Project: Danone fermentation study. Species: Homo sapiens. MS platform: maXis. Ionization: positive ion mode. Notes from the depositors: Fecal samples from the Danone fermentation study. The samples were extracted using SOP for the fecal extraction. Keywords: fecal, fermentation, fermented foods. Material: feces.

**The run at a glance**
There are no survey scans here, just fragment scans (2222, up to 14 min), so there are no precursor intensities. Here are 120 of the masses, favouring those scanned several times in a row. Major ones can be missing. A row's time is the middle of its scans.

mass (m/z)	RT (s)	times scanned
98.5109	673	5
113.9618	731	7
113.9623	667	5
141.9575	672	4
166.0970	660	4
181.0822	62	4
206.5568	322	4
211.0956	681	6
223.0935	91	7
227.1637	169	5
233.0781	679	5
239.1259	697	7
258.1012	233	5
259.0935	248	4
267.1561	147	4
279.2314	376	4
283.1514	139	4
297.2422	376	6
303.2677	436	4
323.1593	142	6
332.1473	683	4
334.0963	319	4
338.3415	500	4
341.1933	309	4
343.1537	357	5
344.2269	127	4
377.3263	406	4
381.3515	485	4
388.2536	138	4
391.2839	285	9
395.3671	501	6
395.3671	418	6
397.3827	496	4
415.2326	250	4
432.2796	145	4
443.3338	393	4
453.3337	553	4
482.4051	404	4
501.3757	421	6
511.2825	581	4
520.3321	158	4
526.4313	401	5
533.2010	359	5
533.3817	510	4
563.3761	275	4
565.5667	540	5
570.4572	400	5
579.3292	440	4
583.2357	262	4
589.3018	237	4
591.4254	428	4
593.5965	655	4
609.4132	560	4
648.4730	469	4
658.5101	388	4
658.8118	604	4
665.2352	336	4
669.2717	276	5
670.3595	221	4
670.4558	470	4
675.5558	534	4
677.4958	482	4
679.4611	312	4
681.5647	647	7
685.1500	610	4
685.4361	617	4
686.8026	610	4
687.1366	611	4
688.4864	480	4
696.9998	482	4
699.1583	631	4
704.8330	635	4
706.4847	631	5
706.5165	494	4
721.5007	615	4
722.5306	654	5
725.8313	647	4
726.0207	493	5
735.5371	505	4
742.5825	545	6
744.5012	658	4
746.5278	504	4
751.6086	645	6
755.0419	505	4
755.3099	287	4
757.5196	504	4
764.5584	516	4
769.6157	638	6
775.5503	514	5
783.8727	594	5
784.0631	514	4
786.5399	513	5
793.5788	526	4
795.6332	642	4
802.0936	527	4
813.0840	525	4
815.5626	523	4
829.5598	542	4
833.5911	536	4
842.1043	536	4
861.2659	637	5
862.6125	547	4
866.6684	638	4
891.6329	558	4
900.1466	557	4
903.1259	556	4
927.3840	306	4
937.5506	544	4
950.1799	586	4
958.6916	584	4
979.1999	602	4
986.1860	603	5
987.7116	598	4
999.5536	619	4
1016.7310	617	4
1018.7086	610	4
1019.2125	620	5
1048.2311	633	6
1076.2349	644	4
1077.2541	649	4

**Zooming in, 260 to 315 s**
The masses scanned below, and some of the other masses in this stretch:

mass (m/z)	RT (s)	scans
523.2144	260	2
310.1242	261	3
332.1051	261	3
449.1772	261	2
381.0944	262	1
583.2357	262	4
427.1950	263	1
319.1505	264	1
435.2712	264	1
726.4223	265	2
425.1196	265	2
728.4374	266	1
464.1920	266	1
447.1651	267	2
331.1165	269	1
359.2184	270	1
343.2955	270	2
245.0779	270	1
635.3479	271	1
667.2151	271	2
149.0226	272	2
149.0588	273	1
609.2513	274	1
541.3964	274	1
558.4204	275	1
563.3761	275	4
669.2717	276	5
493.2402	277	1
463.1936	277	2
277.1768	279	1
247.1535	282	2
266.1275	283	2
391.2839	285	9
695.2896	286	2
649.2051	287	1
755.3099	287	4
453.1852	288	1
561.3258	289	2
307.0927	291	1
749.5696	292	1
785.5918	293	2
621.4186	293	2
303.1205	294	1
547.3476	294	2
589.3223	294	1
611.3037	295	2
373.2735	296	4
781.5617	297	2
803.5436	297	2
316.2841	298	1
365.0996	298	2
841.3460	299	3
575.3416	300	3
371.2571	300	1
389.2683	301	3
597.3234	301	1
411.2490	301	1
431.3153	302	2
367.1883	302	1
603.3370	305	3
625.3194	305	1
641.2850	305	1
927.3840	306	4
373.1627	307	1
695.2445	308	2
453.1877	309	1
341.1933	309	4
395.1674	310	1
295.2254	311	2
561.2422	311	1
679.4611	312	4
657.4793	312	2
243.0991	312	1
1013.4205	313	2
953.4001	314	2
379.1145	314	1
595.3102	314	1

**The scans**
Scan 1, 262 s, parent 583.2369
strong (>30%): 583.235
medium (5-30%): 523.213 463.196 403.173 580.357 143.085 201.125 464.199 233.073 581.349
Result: Ion formula C26H40NaO13+; adduct and structure open. A better scan would help confirm this.

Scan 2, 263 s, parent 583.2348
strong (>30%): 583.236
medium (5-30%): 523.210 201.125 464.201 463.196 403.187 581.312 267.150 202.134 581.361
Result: Ion formula C26H40NaO13+; adduct and structure open. A better scan would help confirm this.

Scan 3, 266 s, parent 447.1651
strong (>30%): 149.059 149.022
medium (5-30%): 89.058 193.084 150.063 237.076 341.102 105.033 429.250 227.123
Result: Best ion formula, uncertain: C23H27O9+. Class: Benzene and substituted derivatives. A better scan would help confirm this.
Peak formulas, by exact mass: m/z 105.033 C7H5O+; m/z 149.022 C8H5O3+; m/z 149.059 C9H9O2+; m/z 237.076 C12H13O5+; m/z 341.102 C19H17O6+ loss of C4H10O3
Ranked candidates for C23H26O9 [M+H]+: O=C(OCCOCCOCCOCCOC(=O)c1ccccc1C(=O)O)c1ccccc1 (in silico) 0.10; O=C(OCCOCCOC(=O)c1ccccc1C(=O)OCCOCCO)c1ccccc1 (in silico) 0.05; other 0.85

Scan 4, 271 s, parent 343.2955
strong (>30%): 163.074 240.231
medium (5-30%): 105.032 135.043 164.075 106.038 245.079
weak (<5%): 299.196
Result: Best ion formula, uncertain: C19H39N2O3+. A better scan would help confirm this.
Peak formulas, by exact mass: m/z 163.074 C10H11O2+; m/z 240.231 C15H30NO+ loss of C4H9NO2

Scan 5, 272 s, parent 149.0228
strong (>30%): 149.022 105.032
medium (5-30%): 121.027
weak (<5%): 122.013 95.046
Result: Best ion formula, uncertain: C8H5O3+. A better scan would help confirm this.

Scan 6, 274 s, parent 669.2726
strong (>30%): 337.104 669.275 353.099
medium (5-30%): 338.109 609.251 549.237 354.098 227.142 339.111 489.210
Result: Best ion formula, uncertain: C30H46NaO15+.
Peak formulas, by exact mass: m/z 227.142 C16H19O+; m/z 489.210 C24H34NaO9+ loss of C6H12O6; m/z 609.251 C28H42NaO13+ loss of C2H4O2; m/z 669.275 precursor

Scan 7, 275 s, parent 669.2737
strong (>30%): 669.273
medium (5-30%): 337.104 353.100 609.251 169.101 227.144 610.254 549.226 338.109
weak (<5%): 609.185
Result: Best ion formula, uncertain: C30H46NaO15+. A better scan would help confirm this.
Peak formulas, by exact mass: m/z 169.101 C13H13+; m/z 609.251 C28H42NaO13+ loss of C2H4O2; m/z 669.273 precursor

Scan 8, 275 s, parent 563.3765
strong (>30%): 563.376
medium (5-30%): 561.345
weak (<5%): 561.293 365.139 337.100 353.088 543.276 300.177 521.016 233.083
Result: Ion formula C27H56NaO10+; adduct and structure open. This ion alone may not settle the call.

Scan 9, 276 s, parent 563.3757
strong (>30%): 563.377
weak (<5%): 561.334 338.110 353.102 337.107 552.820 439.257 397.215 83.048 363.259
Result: Best ion formula, uncertain: C27H56NaO10+. This ion alone may not settle the call.

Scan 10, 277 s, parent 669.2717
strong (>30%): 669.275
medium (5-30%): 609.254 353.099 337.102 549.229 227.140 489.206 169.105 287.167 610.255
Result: Best ion formula, uncertain: C30H46NaO15+. A better scan would help confirm this.

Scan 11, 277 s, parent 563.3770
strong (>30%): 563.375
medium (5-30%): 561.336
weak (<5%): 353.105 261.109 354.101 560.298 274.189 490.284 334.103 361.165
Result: Ion formula C27H56NaO10+; adduct and structure open. This ion alone may not settle the call.

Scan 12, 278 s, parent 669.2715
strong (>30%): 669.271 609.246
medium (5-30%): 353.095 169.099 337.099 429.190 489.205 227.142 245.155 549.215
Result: Best ion formula, uncertain: C30H46NaO15+. A better scan would help confirm this.

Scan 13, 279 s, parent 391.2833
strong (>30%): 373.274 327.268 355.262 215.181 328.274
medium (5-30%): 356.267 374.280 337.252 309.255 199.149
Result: [M+H]+ of C24H38O4; a weak lead is 12-Ketolithocholic acid, CC(CCC(=O)O)C1CCC2C3CCC4CC(O)CCC4(C)C3CC(=O)C12C or something close to it. Class: Steroids and steroid derivatives.
Peak formulas, by exact mass: m/z 199.149 C15H19+ loss of C9H20O4; m/z 327.268 C23H35O+ loss of CH2O2 + H2O; m/z 328.274 C23H36O+•; m/z 337.252 C24H33O+ loss of 3 H2O; m/z 355.262 C24H35O2+ loss of 2 H2O; m/z 373.274 C24H37O3+ loss of H2O
Ranked candidates for C24H38O4 [M+H]+: 12-Ketolithocholic acid, CC(CCC(=O)O)C1CCC2C3CCC4CC(O)CCC4(C)C3CC(=O)C12C 0.23; 3beta-Hydroxy-11-oxo-5beta-cholan-24-oic Acid, CC(CCC(=O)O)C1CCC2C3CCC4CC(O)CCC4(C)C3C(=O)CC12C 0.08; 3a,7k-chenodeoxy-cholic-acid, CC(CCC(=O)O)C1CCC2C3C(=O)CC4CC(O)CCC4(C)C3CCC12C 0.05; other 0.64

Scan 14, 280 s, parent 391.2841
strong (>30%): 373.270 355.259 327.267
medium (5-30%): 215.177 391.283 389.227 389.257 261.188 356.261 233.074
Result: Ion formula C24H39O4+; adduct and structure open.

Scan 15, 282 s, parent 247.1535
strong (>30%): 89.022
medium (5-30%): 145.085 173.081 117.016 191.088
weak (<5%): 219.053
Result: Ion formula C12H23O5+; adduct and structure open. A better scan would help confirm this.

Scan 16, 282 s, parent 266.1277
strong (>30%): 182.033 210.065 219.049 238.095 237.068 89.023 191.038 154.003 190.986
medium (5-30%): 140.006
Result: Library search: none. Formula: undetermined. Losses from the precursor: C2H4 to 238.095, C4H8 to 210.065. Small ions: 89.023 C3H5O3+.

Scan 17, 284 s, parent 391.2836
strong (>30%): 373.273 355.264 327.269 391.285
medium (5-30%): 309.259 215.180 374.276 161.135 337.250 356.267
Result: Ion formula C24H39O4+; adduct and structure open. A better scan would help confirm this.
Peak formulas, by exact mass: m/z 215.180 C16H23+ loss of C8H16O4; m/z 327.269 C23H35O+ loss of CH2O2 + H2O; m/z 355.264 C24H35O2+ loss of 2 H2O; m/z 373.273 C24H37O3+ loss of H2O; m/z 391.285 precursor

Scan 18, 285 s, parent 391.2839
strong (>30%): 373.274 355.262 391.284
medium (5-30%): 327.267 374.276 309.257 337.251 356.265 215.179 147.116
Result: [M+H]+ of C24H38O4; best candidate, uncertain: 12-Ketolithocholic acid, CC(CCC(=O)O)C1CCC2C3CCC4CC(O)CCC4(C)C3CC(=O)C12C. Class: Steroids and steroid derivatives.
Peak formulas, by exact mass: m/z 147.116 C11H15+; m/z 215.179 C16H23+ loss of C8H16O4; m/z 309.257 C23H33+; m/z 327.267 C23H35O+ loss of CH2O2 + H2O; m/z 337.251 C24H33O+ loss of 3 H2O; m/z 355.262 C24H35O2+ loss of 2 H2O; m/z 373.274 C24H37O3+ loss of H2O; m/z 391.284 precursor
Ranked candidates for C24H38O4 [M+H]+: 12-Ketolithocholic acid, CC(CCC(=O)O)C1CCC2C3CCC4CC(O)CCC4(C)C3CC(=O)C12C 0.59; CC(CCC(=O)O)C1CCC2C3CCC4CCCCC4(C)C3C(=O)C(O)C12C 0.07; 3beta-Hydroxy-11-oxo-5beta-cholan-24-oic Acid, CC(CCC(=O)O)C1CCC2C3CCC4CC(O)CCC4(C)C3C(=O)CC12C 0.04; 3a,7k-chenodeoxy-cholic-acid, CC(CCC(=O)O)C1CCC2C3C(=O)CC4CC(O)CCC4(C)C3CCC12C 0.04; 7beta-Hydroxy-12-oxo-5beta-cholan-24-oic Acid, CC(CCC(=O)O)C1CCC2C3C(O)CC4CCCCC4(C)C3CC(=O)C12C 0.04; other 0.22

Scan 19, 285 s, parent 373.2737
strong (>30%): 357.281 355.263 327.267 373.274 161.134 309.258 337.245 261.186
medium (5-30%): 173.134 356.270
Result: Ion formula C24H37O3+; adduct and structure open.

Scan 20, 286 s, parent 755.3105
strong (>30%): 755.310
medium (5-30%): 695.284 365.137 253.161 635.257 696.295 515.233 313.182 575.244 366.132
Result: Ion formula C34H52NaO17+; adduct and structure open. A better scan would help confirm this.

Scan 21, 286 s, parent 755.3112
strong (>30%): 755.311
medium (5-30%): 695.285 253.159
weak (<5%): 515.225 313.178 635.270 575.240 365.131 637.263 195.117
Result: Best ion formula, uncertain: C34H52NaO17+. A better scan would help confirm this.
Peak formulas, by exact mass: m/z 195.117 C15H15+; m/z 253.159 C18H21O+; m/z 313.178 C18H26NaO3+; m/z 365.131 C29H17+; m/z 515.225 C26H36NaO9+; m/z 635.270 C32H43O13+; m/z 695.285 C32H48NaO15+ loss of C2H4O2; m/z 755.311 precursor

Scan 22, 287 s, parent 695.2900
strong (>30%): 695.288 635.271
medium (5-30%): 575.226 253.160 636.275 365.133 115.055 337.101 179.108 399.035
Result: Ion formula C32H48NaO15+; adduct and structure open. A better scan would help confirm this.

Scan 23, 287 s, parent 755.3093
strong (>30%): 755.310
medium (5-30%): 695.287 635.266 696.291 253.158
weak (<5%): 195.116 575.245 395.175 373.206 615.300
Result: Best ion formula, uncertain: C34H52NaO17+. A better scan would help confirm this.
Peak formulas, by exact mass: m/z 195.116 C15H15+; m/z 253.158 C18H21O+; m/z 373.206 C15H33O10+; m/z 575.245 C28H40NaO11+ loss of C6H12O6; m/z 695.287 C32H48NaO15+ loss of C2H4O2; m/z 755.310 precursor

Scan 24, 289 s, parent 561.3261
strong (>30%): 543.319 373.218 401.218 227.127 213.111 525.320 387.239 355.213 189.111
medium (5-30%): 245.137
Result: Best ion formula, uncertain: C28H49O11+. A better scan would help confirm this.

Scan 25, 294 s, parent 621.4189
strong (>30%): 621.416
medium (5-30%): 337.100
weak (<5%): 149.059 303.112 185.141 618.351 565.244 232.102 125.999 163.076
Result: Best ion formula, uncertain: C30H62NaO11+. This ion alone may not settle the call.

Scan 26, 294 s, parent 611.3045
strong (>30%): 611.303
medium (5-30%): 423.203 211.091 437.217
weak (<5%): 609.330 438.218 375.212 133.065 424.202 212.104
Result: Ion formula C29H48NaO12+; adduct and structure open. A better scan would help confirm this.

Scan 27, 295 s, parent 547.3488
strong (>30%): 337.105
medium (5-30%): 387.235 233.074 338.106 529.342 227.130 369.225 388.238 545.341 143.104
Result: Best ion formula, uncertain: C28H51O10+. A better scan would help confirm this. Some main peaks are unassigned, so the spectrum may be mixed.

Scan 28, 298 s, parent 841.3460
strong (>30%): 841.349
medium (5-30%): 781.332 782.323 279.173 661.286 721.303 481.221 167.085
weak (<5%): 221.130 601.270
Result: Best ion formula, uncertain: C38H58NaO19+. A better scan would help confirm this.
Peak formulas, by exact mass: m/z 167.085 C13H11+; m/z 279.173 C20H23O+; m/z 481.221 C26H34NaO7+; m/z 601.270 C25H45O16+; m/z 661.286 C25H50NaO18+ loss of C13H8O; m/z 841.349 precursor

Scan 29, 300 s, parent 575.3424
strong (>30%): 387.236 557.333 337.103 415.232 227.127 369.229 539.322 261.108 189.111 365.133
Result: Best ion formula, uncertain: C29H51O11+.
Peak formulas, by exact mass: m/z 189.111 C9H17O4+; m/z 227.127 C12H19O4+; m/z 387.236 C20H35O7+ loss of C9H16O4; m/z 415.232 C21H35O8+ loss of C8H16O3; m/z 539.322 C29H47O9+ loss of 2 H2O; m/z 557.333 C29H49O10+ loss of H2O

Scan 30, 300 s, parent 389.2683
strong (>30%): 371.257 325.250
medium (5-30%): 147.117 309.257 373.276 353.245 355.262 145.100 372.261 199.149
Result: Ion formula C24H37O4+; adduct and structure open. A better scan would help confirm this.
Peak formulas, by exact mass: m/z 147.117 C11H15+; m/z 199.149 C15H19+ loss of C9H18O4; m/z 309.257 C23H33+ loss of CH4O4; m/z 371.257 C24H35O3+ loss of H2O
Ranked candidates for C24H36O4 [M+H]+: 3,12-Diketocholanic acid, CC(CCC(=O)O)C1CCC2C3CCC4CC(=O)CCC4(C)C3CC(=O)C12C 0.28; other 0.72

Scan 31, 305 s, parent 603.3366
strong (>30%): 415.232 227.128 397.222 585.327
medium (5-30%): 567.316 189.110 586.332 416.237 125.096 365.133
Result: Best ion formula, uncertain: C30H51O12+.
Peak formulas, by exact mass: m/z 125.096 C8H13O+; m/z 227.128 C12H19O4+; m/z 397.222 C21H33O7+; m/z 415.232 C21H35O8+ loss of C9H16O4; m/z 567.316 C30H47O10+ loss of 2 H2O; m/z 585.327 C30H49O11+ loss of H2O

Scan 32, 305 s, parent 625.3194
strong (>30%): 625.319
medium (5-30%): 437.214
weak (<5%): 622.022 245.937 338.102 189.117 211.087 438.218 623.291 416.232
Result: Best ion formula, uncertain: C30H50NaO12+. A better scan would help confirm this.

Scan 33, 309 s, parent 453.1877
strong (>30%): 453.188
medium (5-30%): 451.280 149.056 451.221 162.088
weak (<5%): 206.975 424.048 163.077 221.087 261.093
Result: Best ion formula, uncertain: C24H30NaO7+. This ion alone may not settle the call.

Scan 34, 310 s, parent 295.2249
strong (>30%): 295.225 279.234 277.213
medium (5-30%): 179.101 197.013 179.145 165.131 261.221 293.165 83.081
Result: Ion formula C18H31O3+; adduct and structure open. A better scan would help confirm this.

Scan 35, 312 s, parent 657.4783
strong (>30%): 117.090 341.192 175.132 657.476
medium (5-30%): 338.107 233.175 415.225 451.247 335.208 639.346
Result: Best ion formula, uncertain: C33H69O12+. A better scan would help confirm this.

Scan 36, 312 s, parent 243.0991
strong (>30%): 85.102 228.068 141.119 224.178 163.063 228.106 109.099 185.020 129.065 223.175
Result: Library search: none. Formula: undetermined. Small ions: 85.102 C6H13+.

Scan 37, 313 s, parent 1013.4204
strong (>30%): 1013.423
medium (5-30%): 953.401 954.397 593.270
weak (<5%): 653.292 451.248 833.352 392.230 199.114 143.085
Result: Best ion formula, uncertain: C46H70NaO23+. A better scan would help confirm this.
Peak formulas, by exact mass: m/z 143.085 C11H11+; m/z 451.248 C28H35O5+; m/z 593.270 C32H42NaO9+; m/z 653.292 C34H46NaO11+; m/z 833.352 C40H58NaO17+ loss of C6H12O6; m/z 1013.423 precursor

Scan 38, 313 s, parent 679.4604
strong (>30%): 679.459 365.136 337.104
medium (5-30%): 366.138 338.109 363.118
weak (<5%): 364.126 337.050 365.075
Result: Best ion formula, uncertain: C33H68NaO12+. This ion alone may not settle the call.

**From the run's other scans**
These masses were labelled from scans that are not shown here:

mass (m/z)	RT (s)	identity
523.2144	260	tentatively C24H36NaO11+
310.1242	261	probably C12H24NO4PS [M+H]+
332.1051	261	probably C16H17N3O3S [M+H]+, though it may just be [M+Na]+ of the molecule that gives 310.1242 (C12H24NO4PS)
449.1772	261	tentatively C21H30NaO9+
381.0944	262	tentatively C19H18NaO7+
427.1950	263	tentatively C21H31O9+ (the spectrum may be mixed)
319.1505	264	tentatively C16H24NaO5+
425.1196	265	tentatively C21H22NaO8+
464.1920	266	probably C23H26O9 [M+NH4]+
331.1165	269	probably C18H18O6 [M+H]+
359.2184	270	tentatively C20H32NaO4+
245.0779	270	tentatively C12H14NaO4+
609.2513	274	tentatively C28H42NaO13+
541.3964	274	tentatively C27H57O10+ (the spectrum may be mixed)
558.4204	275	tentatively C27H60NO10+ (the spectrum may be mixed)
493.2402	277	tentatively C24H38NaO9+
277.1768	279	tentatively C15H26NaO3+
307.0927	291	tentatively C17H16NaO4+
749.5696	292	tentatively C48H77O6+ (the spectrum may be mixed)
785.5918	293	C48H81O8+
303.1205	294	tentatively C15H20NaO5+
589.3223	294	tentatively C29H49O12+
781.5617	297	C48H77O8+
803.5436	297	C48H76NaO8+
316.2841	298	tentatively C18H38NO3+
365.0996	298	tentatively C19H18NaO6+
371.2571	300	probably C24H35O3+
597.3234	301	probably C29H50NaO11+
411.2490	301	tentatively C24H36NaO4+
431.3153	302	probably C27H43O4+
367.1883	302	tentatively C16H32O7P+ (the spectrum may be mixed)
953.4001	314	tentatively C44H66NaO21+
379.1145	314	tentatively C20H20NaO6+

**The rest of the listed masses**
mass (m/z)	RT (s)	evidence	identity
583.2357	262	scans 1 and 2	probably C26H40NaO13+
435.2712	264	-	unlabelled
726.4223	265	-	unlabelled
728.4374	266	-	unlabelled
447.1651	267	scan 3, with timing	probably [M+H]+ of the molecule that gives 464.1920 (C23H26O9)
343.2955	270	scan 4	tentatively C19H39N2O3+
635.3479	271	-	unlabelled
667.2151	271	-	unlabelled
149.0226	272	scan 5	tentatively C8H5O3+
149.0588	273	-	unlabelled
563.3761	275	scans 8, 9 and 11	probably C27H56NaO10+
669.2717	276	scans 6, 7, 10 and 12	tentatively C30H46NaO15+
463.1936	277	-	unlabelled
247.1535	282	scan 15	probably C12H23O5+
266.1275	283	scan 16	unlabelled
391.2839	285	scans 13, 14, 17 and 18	tentatively 12-Ketolithocholic acid or an isomer, C24H38O4 [M+H]+
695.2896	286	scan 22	probably C32H48NaO15+
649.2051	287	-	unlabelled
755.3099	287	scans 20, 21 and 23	probably C34H52NaO17+
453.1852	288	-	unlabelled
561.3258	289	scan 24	tentatively C28H49O11+
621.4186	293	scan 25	tentatively C30H62NaO11+
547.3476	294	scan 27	tentatively C28H51O10+ (the spectrum may be mixed)
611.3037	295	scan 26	probably C29H48NaO12+
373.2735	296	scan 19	probably C24H37O3+
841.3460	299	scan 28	tentatively C38H58NaO19+
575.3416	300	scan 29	tentatively C29H51O11+
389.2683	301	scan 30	probably C24H37O4+
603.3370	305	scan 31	tentatively C30H51O12+
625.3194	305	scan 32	tentatively C30H50NaO12+
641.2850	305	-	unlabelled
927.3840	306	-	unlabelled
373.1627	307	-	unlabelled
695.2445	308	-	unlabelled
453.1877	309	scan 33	tentatively C24H30NaO7+
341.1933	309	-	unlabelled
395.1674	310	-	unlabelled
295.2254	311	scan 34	probably C18H31O3+
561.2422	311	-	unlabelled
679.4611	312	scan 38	tentatively C33H68NaO12+
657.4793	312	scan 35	tentatively C33H69O12+
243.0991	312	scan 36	unlabelled
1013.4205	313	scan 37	tentatively C46H70NaO23+
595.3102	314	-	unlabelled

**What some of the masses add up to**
- At 266 s, 2 masses probably come from one molecule, C23H26O9: 464.1920 [M+NH4]+ and 447.1651 [M+H]+.